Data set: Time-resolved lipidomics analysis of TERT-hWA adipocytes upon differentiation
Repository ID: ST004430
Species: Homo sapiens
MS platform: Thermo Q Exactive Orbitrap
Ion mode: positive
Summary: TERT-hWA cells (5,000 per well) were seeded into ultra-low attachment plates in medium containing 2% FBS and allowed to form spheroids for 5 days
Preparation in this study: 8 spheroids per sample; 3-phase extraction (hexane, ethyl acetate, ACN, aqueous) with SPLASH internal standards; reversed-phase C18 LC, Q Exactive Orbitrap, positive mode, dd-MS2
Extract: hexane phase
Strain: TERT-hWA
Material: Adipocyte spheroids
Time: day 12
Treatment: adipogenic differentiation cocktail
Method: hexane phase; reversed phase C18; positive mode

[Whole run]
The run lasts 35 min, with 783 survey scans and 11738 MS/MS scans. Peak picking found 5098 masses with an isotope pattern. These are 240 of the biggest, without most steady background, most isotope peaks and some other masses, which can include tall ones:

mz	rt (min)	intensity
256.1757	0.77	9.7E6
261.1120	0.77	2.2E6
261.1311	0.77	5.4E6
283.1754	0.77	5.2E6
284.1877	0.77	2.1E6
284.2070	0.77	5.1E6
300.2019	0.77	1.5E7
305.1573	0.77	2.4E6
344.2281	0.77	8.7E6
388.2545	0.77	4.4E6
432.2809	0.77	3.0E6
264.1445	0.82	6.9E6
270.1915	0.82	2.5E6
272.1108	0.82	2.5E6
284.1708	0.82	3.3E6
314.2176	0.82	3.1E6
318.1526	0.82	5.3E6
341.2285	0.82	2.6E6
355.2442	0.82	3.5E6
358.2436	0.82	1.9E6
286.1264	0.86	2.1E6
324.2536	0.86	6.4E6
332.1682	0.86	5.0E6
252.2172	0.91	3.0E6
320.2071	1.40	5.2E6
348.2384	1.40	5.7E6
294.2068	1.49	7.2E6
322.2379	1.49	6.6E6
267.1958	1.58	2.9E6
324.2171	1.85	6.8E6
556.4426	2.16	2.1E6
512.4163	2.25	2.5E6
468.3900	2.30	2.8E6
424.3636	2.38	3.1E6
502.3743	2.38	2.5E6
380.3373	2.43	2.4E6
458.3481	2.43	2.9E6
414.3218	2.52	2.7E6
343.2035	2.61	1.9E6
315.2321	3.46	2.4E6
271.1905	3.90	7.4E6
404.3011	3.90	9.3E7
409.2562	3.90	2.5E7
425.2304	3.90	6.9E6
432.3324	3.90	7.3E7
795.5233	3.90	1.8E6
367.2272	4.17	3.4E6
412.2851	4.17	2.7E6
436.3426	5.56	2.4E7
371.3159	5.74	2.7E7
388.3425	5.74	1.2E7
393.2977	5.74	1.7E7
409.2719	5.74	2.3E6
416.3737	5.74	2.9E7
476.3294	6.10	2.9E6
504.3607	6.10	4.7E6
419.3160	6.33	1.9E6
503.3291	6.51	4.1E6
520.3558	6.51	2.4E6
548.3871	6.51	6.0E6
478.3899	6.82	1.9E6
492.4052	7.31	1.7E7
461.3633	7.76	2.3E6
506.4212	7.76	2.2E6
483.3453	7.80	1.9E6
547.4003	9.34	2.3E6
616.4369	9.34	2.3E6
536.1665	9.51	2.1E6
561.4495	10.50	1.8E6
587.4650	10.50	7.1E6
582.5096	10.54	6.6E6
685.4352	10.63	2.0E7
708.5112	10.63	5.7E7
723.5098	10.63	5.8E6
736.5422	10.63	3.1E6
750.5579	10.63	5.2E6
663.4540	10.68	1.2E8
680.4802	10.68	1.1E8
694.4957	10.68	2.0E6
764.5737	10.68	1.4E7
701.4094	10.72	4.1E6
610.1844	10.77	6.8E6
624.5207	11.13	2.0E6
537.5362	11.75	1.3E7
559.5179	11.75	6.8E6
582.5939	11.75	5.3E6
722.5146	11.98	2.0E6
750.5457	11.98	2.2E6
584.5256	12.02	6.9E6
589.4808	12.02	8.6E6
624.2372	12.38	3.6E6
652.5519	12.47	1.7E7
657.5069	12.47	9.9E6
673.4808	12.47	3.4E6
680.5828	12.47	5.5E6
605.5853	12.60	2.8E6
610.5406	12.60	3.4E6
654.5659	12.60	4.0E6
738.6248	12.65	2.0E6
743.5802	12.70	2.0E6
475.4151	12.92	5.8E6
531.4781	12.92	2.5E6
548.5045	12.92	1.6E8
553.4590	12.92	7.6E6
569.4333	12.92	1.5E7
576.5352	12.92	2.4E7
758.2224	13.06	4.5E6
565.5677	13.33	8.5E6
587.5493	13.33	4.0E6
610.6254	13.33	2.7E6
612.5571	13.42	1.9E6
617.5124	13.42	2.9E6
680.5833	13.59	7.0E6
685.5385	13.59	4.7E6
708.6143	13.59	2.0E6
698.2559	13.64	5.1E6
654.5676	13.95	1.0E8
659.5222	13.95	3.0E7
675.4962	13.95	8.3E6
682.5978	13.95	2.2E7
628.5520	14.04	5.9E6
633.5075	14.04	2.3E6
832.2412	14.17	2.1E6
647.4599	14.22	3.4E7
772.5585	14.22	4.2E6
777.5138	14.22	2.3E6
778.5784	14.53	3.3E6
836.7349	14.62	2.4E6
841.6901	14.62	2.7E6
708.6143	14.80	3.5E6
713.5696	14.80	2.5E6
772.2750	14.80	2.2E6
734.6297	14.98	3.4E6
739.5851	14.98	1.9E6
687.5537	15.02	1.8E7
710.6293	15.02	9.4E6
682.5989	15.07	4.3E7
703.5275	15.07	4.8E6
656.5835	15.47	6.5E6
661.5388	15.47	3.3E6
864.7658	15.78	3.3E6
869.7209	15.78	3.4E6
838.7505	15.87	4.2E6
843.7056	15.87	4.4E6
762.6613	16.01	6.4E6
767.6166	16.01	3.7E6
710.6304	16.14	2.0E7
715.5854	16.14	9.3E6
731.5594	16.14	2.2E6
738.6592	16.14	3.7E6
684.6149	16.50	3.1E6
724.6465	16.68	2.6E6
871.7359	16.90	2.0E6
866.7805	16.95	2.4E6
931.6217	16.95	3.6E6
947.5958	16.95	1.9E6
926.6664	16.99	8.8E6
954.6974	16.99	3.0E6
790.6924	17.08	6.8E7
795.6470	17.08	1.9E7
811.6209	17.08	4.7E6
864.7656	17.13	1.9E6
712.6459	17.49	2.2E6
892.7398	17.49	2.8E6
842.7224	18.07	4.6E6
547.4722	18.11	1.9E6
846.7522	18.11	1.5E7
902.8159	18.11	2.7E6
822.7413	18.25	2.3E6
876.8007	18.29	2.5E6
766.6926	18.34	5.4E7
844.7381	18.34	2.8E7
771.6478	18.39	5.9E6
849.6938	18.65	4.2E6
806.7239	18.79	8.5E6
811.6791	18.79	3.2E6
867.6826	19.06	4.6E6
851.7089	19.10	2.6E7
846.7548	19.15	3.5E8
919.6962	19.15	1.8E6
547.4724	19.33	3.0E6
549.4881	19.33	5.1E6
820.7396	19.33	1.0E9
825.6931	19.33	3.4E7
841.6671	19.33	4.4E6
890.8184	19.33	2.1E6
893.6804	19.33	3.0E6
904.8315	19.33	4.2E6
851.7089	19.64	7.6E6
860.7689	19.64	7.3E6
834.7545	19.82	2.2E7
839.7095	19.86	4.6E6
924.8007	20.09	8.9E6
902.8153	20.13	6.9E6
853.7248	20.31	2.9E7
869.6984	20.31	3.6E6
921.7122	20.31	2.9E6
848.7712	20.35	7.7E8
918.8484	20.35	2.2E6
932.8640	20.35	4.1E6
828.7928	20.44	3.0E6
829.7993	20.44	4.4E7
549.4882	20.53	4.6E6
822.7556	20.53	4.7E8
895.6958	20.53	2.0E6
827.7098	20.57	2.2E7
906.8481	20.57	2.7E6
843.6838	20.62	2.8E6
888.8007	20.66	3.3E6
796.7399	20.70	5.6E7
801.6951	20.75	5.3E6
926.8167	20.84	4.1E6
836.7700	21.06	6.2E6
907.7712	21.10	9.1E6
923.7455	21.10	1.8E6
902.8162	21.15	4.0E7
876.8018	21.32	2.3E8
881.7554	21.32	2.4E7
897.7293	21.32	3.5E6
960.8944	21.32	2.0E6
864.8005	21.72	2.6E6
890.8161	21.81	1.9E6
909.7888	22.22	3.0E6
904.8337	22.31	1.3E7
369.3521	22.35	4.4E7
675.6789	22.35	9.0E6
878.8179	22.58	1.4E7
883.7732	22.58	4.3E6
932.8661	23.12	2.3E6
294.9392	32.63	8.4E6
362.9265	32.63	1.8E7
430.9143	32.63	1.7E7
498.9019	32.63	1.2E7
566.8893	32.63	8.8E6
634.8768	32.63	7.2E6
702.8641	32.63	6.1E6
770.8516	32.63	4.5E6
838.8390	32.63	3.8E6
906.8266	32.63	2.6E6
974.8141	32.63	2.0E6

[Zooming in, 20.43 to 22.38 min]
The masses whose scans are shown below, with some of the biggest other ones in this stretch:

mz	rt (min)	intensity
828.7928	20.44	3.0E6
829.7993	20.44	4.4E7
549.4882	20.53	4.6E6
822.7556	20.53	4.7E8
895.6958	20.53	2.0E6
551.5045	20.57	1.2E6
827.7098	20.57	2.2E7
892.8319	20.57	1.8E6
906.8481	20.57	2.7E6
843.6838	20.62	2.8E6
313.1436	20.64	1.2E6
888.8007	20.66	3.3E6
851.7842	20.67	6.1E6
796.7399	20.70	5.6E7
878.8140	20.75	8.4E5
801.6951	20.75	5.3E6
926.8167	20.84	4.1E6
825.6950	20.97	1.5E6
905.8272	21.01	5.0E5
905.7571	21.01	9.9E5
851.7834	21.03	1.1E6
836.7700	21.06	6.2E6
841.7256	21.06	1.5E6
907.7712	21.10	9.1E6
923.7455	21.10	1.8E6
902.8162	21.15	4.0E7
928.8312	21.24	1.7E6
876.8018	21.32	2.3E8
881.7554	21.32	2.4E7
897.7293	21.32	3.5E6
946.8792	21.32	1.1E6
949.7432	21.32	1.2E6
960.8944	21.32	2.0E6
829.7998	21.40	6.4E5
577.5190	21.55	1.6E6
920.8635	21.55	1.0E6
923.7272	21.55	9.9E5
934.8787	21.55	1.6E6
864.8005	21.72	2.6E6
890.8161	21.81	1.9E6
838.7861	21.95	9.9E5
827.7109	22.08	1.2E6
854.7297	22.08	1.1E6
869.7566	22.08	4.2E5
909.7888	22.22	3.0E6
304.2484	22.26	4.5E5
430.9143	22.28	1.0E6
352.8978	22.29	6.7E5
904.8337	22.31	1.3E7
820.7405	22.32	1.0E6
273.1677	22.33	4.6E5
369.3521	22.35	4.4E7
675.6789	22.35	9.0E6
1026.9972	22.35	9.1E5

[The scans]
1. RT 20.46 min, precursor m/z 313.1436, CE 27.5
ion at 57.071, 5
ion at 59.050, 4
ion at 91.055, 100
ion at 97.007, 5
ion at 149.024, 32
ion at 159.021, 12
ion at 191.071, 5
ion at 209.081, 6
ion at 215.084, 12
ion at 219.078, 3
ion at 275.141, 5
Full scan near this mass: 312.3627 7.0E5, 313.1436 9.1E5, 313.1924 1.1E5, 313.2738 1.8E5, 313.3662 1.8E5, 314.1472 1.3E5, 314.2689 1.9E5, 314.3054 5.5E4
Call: [M+H]+ of C19H20O4; probably Benzyl butyl phthalate, CCCCOC(=O)c1ccccc1C(=O)OCc1ccccc1 or a near isomer.
Annotated peaks:
  209.081: C11H13O4+
  191.071: C11H11O3+
  149.024: C8H5O3+
  91.055: C7H7+
  59.050: C3H7O+
  57.071: C4H9+

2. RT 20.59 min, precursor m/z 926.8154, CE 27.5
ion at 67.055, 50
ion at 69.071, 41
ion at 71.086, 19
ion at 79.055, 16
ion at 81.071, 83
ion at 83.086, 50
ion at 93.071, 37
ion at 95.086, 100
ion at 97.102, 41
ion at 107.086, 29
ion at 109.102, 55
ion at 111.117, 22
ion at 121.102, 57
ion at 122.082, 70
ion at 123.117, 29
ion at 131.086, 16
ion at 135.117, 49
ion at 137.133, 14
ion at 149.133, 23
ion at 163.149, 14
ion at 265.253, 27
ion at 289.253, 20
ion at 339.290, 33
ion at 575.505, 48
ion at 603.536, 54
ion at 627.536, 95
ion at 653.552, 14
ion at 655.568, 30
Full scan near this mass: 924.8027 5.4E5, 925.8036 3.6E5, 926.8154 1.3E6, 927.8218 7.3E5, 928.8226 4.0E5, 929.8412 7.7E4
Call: Tentative composition C57H109NNaO6+. This ion alone may not settle the call.
Annotated peaks:
  655.568: C41H76NaO4+
  653.552: C41H74NaO4+
  627.536: C39H72NaO4+
  289.253: C20H33O+
  265.253: C18H33O+
  163.149: C12H19+
  149.133: C11H17+
  137.133: C10H17+
  135.117: C10H15+
  131.086: C10H11+
  123.117: C9H15+
  122.082: C4H12NO3+
  121.102: C9H13+
  111.117: C8H15+
  109.102: C8H13+
  107.086: C8H11+
  97.102: C7H13+
  95.086: C7H11+
  93.071: C7H9+
  83.086: C6H11+
  81.071: C6H9+
  79.055: C6H7+
  71.086: C5H11+
  69.071: C5H9+
  67.055: C5H7+

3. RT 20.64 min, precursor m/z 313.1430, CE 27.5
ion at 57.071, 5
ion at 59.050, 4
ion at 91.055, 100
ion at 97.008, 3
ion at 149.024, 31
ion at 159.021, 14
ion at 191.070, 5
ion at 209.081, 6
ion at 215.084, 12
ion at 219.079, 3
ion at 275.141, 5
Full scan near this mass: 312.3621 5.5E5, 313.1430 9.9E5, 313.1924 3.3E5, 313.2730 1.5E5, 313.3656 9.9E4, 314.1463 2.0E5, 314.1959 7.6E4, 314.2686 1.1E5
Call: [M+H]+ of C19H20O4; probably Benzyl butyl phthalate, CCCCOC(=O)c1ccccc1C(=O)OCc1ccccc1 or a near isomer. Likely class: Benzene and substituted derivatives.
Annotated peaks:
  209.081: C11H13O4+
  191.070: C11H11O3+
  149.024: C8H5O3+
  91.055: C7H7+
  57.071: C4H9+

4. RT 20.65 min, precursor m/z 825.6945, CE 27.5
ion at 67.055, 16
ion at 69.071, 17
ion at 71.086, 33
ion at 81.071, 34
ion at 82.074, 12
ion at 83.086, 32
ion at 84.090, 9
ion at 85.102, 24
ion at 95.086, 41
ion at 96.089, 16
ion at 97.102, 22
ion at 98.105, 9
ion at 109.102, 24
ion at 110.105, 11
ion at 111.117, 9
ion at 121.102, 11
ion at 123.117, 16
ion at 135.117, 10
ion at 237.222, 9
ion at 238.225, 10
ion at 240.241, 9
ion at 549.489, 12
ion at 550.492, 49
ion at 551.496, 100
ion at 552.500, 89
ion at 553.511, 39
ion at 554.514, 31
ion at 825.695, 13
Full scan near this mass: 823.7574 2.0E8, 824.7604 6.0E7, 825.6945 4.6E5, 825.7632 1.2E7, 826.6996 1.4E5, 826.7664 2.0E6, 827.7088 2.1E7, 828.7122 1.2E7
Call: The ion is C51H94NaO6+. This ion alone may not settle the call. The spectrum may be mixed.

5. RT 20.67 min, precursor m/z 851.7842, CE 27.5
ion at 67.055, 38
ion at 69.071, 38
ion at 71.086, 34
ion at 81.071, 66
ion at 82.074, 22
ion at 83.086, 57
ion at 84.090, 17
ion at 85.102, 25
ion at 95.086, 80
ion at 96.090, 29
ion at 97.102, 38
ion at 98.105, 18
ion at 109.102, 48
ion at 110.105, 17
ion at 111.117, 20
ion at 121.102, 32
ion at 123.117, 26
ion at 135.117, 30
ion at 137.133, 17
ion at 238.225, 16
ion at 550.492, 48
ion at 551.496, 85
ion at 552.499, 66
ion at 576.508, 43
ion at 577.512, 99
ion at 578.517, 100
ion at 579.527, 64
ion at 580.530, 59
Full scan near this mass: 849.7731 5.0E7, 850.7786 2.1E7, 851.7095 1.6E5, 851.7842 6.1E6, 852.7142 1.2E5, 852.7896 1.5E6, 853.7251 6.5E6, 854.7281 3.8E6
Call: Tentative composition C52H103N2O6+. This ion alone may not settle the call.
Annotated peaks:
  580.530: C36H70NO4+
  578.517: C36H68NO4+
  577.512: C36H67NO4+•
  552.499: C34H66NO4+
  137.133: C10H17+
  135.117: C10H15+
  123.117: C9H15+
  121.102: C9H13+
  111.117: C8H15+
  109.102: C8H13+
  97.102: C7H13+
  95.086: C7H11+
  85.102: C6H13+
  83.086: C6H11+
  81.071: C6H9+
  71.086: C5H11+
  69.071: C5H9+
  67.055: C5H7+

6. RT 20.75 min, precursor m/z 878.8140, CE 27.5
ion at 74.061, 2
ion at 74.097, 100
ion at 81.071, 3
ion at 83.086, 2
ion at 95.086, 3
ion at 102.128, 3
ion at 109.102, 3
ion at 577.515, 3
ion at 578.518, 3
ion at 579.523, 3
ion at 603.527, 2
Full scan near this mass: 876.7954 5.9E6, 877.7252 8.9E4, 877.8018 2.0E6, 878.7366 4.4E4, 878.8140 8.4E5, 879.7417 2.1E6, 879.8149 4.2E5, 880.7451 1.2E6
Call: Tentative composition C55H108NO6+. This scan alone may not settle the call.

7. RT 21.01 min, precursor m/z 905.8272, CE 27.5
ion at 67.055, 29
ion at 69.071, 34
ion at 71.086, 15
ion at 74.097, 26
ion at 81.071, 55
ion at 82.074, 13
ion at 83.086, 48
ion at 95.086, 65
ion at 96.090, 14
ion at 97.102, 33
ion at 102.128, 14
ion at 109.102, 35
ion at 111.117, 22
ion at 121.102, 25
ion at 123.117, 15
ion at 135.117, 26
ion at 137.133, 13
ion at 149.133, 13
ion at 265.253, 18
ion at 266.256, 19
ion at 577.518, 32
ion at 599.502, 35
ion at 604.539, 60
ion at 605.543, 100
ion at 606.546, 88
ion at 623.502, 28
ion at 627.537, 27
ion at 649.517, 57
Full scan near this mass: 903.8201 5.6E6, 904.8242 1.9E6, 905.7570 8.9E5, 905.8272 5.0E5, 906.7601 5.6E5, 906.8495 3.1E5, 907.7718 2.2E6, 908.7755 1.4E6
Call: The ion is C56H109N2O6+. This ion alone may not settle the call.
Annotated peaks:
  623.502: C36H67N2O6+
  605.543: C38H71NO4+•
  599.502: C34H67N2O6+
  577.518: C32H69N2O6+
  265.253: C18H33O+
  149.133: C11H17+
  137.133: C10H17+
  135.117: C10H15+
  123.117: C9H15+
  121.102: C9H13+
  111.117: C8H15+
  109.102: C8H13+
  102.128: C6H16N+
  97.102: C7H13+
  95.086: C7H11+
  83.086: C6H11+
  81.071: C6H9+
  74.097: C4H12N+
  71.086: C5H11+
  69.071: C5H9+
  67.055: C5H7+

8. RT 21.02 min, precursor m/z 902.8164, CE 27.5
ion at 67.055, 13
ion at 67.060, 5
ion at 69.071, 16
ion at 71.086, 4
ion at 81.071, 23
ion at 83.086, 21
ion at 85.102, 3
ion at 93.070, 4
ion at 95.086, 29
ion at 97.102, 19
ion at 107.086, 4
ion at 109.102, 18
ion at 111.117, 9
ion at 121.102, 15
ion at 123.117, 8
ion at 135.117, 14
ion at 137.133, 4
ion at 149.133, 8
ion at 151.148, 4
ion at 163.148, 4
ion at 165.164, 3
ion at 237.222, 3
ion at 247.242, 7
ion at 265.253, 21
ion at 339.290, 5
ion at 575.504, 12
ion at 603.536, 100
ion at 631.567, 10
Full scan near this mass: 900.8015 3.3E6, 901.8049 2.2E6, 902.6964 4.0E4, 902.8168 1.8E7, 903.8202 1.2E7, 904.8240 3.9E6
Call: [M+NH4]+ of TG 54:3, C57H104O6 (rule-based lipid annotation).
Annotated peaks:
  631.567: C41H75O4+
  603.536: C39H71O4+
  575.504: C37H67O4+
  339.290: C21H39O3+
  265.253: C18H33O+
  247.242: C18H31+
  151.148: C11H19+
  149.133: C11H17+
  137.133: C10H17+
  135.117: C10H15+
  123.117: C9H15+
  121.102: C9H13+
  111.117: C8H15+
  109.102: C8H13+
  107.086: C8H11+
  97.102: C7H13+
  95.086: C7H11+
  93.070: C7H9+
  83.086: C6H11+
  81.071: C6H9+
  71.086: C5H11+
  69.071: C5H9+
  67.055: C5H7+

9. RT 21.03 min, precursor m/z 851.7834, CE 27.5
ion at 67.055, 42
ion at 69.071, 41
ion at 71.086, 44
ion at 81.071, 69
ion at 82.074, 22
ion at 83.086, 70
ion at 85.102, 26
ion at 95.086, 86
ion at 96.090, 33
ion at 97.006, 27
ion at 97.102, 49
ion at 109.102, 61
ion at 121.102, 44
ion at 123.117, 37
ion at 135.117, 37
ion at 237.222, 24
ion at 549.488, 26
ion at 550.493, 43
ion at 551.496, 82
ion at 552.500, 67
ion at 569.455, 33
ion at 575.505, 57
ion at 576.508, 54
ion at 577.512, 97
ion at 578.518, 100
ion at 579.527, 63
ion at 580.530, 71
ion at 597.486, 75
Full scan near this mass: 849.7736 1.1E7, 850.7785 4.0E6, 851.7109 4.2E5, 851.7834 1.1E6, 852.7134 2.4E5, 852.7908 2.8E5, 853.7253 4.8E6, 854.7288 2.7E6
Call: The ion is C52H103N2O6+. This ion alone may not settle the call.
Annotated peaks:
  597.486: C34H65N2O6+
  580.530: C36H70NO4+
  578.518: C36H68NO4+
  569.455: C32H61N2O6+
  552.500: C34H66NO4+
  549.488: C30H65N2O6+
  237.222: C16H29O+
  135.117: C10H15+
  123.117: C9H15+
  121.102: C9H13+
  109.102: C8H13+
  97.102: C7H13+
  95.086: C7H11+
  85.102: C6H13+
  83.086: C6H11+
  81.071: C6H9+
  71.086: C5H11+
  69.071: C5H9+
  67.055: C5H7+

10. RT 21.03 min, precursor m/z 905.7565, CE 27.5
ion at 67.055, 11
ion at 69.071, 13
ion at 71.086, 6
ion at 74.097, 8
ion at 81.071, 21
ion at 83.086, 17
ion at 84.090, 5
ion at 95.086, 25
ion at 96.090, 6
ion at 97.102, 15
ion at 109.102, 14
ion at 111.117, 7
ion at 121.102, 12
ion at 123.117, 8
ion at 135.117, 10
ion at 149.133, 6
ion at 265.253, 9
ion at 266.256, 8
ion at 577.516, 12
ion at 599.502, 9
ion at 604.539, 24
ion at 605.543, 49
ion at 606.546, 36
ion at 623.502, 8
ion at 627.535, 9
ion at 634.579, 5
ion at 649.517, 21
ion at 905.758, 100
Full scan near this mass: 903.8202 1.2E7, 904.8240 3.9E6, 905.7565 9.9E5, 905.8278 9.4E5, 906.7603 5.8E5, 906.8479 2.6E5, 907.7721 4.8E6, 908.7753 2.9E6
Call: The ion is C57H102NaO6+. Likely class: Glycerolipids. This scan alone may not settle the call.
Annotated peaks:
  905.758: precursor
  649.517: C41H70NaO4+
  623.502: C39H68NaO4+
  599.502: C37H68NaO4+
  265.253: C18H33O+
  149.133: C11H17+
  135.117: C10H15+
  123.117: C9H15+
  121.102: C9H13+
  111.117: C8H15+
  109.102: C8H13+
  97.102: C7H13+
  95.086: C7H11+
  83.086: C6H11+
  81.071: C6H9+
  71.086: C5H11+
  69.071: C5H9+
  67.055: C5H7+

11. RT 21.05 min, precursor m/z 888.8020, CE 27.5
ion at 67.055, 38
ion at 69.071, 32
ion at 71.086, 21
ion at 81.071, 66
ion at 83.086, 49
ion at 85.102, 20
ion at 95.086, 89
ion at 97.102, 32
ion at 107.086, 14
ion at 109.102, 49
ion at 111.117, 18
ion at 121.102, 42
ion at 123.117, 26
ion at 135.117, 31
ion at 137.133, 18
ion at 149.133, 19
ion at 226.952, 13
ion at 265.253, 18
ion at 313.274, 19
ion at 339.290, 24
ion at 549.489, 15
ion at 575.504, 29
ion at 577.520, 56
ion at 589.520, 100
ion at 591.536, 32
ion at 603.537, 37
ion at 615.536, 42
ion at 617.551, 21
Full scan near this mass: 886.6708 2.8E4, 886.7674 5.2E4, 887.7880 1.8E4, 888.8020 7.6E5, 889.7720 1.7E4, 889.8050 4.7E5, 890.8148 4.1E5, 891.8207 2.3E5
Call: Level 3: TG 53:3 | C56H102O6 | [M+NH4]+. Sum composition; the individual chains are not resolved.
Annotated peaks:
  617.551: C40H73O4+
  615.536: C40H71O4+
  603.537: C39H71O4+
  591.536: C38H71O4+
  589.520: C38H69O4+
  577.520: C37H69O4+
  575.504: C37H67O4+
  549.489: C35H65O4+
  339.290: C21H39O3+
  265.253: C18H33O+
  149.133: C11H17+
  137.133: C10H17+
  135.117: C10H15+
  123.117: C9H15+
  121.102: C9H13+
  111.117: C8H15+
  109.102: C8H13+
  107.086: C8H11+
  97.102: C7H13+
  95.086: C7H11+
  85.102: C6H13+
  83.086: C6H11+
  81.071: C6H9+
  71.086: C5H11+
  69.071: C5H9+
  67.055: C5H7+

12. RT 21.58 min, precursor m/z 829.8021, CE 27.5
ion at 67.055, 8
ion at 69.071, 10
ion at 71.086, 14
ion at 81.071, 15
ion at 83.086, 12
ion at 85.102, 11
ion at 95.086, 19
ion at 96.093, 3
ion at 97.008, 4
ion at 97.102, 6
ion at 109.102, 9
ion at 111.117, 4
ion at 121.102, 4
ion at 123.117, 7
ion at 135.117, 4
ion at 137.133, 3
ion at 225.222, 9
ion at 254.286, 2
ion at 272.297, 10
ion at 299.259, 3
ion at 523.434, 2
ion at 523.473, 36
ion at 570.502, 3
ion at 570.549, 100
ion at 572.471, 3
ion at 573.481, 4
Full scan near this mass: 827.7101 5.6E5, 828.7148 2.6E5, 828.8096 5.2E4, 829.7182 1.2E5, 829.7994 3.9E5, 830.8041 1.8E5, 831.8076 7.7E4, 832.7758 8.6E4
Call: By mass alone: 123.117 C9H15+, 109.102 C8H13+, 97.102 C7H13+, 95.086 C7H11+, 85.102 C6H13+, 83.086 C6H11+, 81.071 C6H9+, 71.086 C5H11+, 69.071 C5H9+, 67.055 C5H7+.

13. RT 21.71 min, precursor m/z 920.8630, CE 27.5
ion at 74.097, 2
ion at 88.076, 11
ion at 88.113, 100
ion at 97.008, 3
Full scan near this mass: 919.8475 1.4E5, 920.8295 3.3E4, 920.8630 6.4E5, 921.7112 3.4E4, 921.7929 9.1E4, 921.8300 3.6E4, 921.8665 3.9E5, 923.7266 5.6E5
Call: By mass alone: 88.113 C5H14N+, 88.076 C4H10NO+.

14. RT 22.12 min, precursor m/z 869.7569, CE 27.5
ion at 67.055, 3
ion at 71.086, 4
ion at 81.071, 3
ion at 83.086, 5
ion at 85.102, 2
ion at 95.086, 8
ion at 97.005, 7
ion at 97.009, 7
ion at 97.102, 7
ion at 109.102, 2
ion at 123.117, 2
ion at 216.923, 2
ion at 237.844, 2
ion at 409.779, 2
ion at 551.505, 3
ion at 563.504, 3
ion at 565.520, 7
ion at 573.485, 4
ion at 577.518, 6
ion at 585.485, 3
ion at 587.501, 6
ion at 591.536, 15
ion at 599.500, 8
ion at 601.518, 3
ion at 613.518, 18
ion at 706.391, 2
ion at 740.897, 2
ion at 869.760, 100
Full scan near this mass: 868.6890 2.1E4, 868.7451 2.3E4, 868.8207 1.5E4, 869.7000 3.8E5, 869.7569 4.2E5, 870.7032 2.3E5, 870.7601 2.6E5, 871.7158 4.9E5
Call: Ion C54H102NaO6+, likely [M+Na]+ of C54H102O6; structure open.
Annotated peaks:
  869.760: precursor
  613.518: C38H70NaO4+
  601.518: C37H70NaO4+
  587.501: C36H68NaO4+
  577.518: C35H70NaO4+
  123.117: C9H15+
  109.102: C8H13+
  97.102: C7H13+
  95.086: C7H11+
  85.102: C6H13+
  83.086: C6H11+
  81.071: C6H9+
  71.086: C5H11+
  67.055: C5H7+

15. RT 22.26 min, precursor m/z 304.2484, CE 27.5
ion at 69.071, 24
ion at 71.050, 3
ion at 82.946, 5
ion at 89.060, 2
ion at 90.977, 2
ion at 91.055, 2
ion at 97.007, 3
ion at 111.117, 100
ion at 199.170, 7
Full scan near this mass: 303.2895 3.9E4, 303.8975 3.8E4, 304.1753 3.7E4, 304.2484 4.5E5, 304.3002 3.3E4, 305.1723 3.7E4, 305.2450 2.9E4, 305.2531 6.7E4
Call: Likely 2,2,4-Trimethyl-1,3-pentadienol diisobutyrate, CC(C)C(=O)OCC(C)(C)C(OC(=O)C(C)C)C(C)C (C16H30O4, [M+NH4]+). Likely class: Carboxylic acids and derivatives.
Structure candidates for C16H30O4 [M+NH4]+, most likely first:
  0.88 2,2,4-Trimethyl-1,3-pentadienol diisobutyrate, CC(C)C(=O)OCC(C)(C)C(OC(=O)C(C)C)C(C)C
  0.04 (3-butanoyloxy-2,2,4-trimethylpentyl) butanoate, CCCC(=O)OCC(C)(C)C(OC(=O)CCC)C(C)C
  0.08 none of these
Annotated peaks:
  199.170: C12H23O2+
  111.117: C8H15+
  69.071: C5H9+

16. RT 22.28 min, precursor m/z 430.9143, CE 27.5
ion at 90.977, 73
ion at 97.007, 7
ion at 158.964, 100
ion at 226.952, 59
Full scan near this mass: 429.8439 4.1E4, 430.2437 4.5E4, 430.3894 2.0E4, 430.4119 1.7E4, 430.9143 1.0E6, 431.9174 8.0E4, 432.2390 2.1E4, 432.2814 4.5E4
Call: Likely salt cluster ion.

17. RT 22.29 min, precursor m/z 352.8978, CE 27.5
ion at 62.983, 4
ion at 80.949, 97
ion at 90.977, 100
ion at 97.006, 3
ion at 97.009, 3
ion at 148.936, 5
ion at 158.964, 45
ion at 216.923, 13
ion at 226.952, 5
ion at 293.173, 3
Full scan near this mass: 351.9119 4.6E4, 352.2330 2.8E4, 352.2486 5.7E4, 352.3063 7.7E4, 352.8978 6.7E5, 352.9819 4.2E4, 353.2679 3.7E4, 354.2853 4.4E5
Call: Likely inorganic or metal-containing ion.

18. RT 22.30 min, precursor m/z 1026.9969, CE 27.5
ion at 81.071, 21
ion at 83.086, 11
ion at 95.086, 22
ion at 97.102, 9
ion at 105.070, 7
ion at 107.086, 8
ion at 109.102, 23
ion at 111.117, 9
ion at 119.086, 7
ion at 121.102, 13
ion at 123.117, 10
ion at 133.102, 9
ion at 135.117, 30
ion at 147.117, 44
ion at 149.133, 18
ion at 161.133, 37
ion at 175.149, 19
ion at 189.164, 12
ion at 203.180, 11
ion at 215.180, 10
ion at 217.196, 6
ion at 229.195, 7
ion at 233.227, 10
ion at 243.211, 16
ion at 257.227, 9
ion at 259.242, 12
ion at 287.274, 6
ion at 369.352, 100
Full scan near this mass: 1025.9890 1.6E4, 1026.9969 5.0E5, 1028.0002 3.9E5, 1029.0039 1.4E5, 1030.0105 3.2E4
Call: By mass alone: 161.133 C12H17+, 149.133 C11H17+, 147.117 C11H15+, 135.117 C10H15+, 133.102 C10H13+, 123.117 C9H15+, 121.102 C9H13+, 119.086 C9H11+, 111.117 C8H15+, 109.102 C8H13+, 107.086 C8H11+, 105.070 C8H9+, 97.102 C7H13+, 95.086 C7H11+, 83.086 C6H11+, 81.071 C6H9+.

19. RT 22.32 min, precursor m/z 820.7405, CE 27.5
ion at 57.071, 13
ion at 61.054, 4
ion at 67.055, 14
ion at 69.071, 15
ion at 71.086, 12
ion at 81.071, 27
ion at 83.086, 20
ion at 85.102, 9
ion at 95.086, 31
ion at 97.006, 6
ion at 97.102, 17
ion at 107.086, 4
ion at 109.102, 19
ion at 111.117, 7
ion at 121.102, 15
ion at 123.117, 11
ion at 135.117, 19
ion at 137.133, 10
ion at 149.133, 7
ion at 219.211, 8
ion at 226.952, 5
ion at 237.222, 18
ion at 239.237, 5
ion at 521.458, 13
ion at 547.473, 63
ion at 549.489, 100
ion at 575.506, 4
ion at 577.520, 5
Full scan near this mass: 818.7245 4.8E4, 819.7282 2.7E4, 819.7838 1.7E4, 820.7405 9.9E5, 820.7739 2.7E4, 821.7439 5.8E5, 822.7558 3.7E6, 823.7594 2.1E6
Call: Level 3: TG 48:2 | C51H94O6 | [M+NH4]+. Only the total of carbons and double bonds is known.
Annotated peaks:
  577.520: C37H69O4+
  549.489: C35H65O4+
  547.473: C35H63O4+
  521.458: C33H61O4+
  239.237: C16H31O+
  237.222: C16H29O+
  219.211: C16H27+
  149.133: C11H17+
  137.133: C10H17+
  135.117: C10H15+
  123.117: C9H15+
  121.102: C9H13+
  111.117: C8H15+
  109.102: C8H13+
  107.086: C8H11+
  97.102: C7H13+
  95.086: C7H11+
  85.102: C6H13+
  83.086: C6H11+
  81.071: C6H9+
  71.086: C5H11+
  69.071: C5H9+
  67.055: C5H7+
  57.071: C4H9+

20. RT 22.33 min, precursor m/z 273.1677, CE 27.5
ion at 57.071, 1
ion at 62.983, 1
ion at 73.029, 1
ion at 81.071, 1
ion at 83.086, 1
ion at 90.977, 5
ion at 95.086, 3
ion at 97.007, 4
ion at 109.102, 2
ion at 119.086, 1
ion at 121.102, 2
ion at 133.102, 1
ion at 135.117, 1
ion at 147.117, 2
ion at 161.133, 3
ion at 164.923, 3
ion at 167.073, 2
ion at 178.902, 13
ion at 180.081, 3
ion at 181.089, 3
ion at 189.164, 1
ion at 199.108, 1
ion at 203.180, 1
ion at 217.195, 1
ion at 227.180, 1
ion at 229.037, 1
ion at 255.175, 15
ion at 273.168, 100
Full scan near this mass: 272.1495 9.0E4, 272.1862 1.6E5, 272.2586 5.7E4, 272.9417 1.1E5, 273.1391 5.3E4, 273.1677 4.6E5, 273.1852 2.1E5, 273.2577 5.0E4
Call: The ion is C12H26NaO5+. This ion alone may not settle the call. The spectrum may be mixed.

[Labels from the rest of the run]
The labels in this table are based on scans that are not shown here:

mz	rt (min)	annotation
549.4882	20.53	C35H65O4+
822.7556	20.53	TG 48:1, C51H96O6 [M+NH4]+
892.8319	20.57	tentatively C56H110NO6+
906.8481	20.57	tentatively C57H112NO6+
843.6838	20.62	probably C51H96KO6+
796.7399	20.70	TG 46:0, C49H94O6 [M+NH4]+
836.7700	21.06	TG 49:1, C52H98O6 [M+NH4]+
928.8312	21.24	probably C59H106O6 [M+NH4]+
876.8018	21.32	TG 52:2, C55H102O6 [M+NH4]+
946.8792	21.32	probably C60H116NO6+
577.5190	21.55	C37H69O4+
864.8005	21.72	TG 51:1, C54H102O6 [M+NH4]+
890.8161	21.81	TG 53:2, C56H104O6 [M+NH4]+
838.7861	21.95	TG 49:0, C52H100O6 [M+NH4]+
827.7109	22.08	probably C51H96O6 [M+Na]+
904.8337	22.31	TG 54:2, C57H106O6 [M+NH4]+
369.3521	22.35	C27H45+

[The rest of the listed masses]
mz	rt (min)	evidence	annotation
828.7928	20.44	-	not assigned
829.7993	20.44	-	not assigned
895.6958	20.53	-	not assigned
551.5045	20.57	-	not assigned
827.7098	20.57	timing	probably [M+Na]+ of the molecule that gives 822.7556 (TG 48:1)
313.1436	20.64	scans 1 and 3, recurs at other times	likely Benzyl butyl phthalate or an isomer, C19H20O4 [M+H]+, usually a lab contaminant (perhaps background, or a peak's tail)
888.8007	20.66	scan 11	TG 53:3, C56H102O6 [M+NH4]+
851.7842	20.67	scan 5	tentatively C52H103N2O6+
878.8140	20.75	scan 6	tentatively C55H108NO6+
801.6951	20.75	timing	probably [M+Na]+ of the molecule that gives 796.7399 (TG 46:0)
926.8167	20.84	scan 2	tentatively C57H109NNaO6+
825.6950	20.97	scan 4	probably C51H94NaO6+ (the spectrum may be mixed)
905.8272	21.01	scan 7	probably C56H109N2O6+
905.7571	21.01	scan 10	probably C57H102NaO6+
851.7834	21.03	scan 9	probably C52H103N2O6+
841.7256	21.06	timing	probably [M+Na]+ of the molecule that gives 836.7700 (TG 49:1)
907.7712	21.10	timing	probably [M+Na]+ of the molecule that gives 902.8162 (TG 54:3)
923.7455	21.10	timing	probably [M+K]+ of the molecule that gives 902.8162 (TG 54:3)
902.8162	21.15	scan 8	TG 54:3, C57H104O6 [M+NH4]+
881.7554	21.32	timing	probably [M+Na]+ of the molecule that gives 876.8018 (TG 52:2)
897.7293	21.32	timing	probably [M+K]+ of the molecule that gives 876.8018 (TG 52:2)
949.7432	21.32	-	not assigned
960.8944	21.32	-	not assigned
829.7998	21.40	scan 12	not assigned
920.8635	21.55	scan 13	not assigned
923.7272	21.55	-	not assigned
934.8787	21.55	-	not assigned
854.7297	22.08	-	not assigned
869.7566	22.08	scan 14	probably C54H102O6 [M+Na]+
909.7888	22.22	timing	probably [M+Na]+ of the molecule that gives 904.8337 (TG 54:2)
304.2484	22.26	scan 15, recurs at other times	likely 2,2,4-Trimethyl-1,3-pentadienol diisobutyrate, C16H30O4 [M+NH4]+, usually a lab contaminant (perhaps background, or a peak's tail)
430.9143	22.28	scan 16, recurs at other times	probably a salt cluster ion (perhaps background, or a peak's tail)
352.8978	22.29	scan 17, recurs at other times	probably an inorganic or metal-containing ion (perhaps background, or a peak's tail)
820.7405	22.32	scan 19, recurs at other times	TG 48:2, C51H94O6 [M+NH4]+ (perhaps background, or a peak's tail)
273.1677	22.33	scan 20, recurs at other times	probably C12H26NaO5+ (the spectrum may be mixed) (perhaps background, or a peak's tail)
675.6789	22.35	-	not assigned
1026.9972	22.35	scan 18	not assigned

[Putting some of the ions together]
- At 20.53 min, 2 masses probably come from one molecule, TG 48:1 (C51H96O6): 822.7556 [M+NH4]+ and 827.7098 [M+Na]+.
- At 20.70 min, 2 masses probably come from one molecule, TG 46:0 (C49H94O6): 796.7399 [M+NH4]+ and 801.6951 [M+Na]+.
- At 21.06 min, 2 masses probably come from one molecule, TG 49:1 (C52H98O6): 836.7700 [M+NH4]+ and 841.7256 [M+Na]+.
- At 21.15 min, 3 masses probably come from one molecule, TG 54:3 (C57H104O6): 902.8162 [M+NH4]+, 907.7712 [M+Na]+ and 923.7455 [M+K]+.
- At 21.32 min, 3 masses probably come from one molecule, TG 52:2 (C55H102O6): 876.8018 [M+NH4]+, 881.7554 [M+Na]+ and 897.7293 [M+K]+.
- At 22.31 min, 2 masses probably come from one molecule, TG 54:2 (C57H106O6): 904.8337 [M+NH4]+ and 909.7888 [M+Na]+.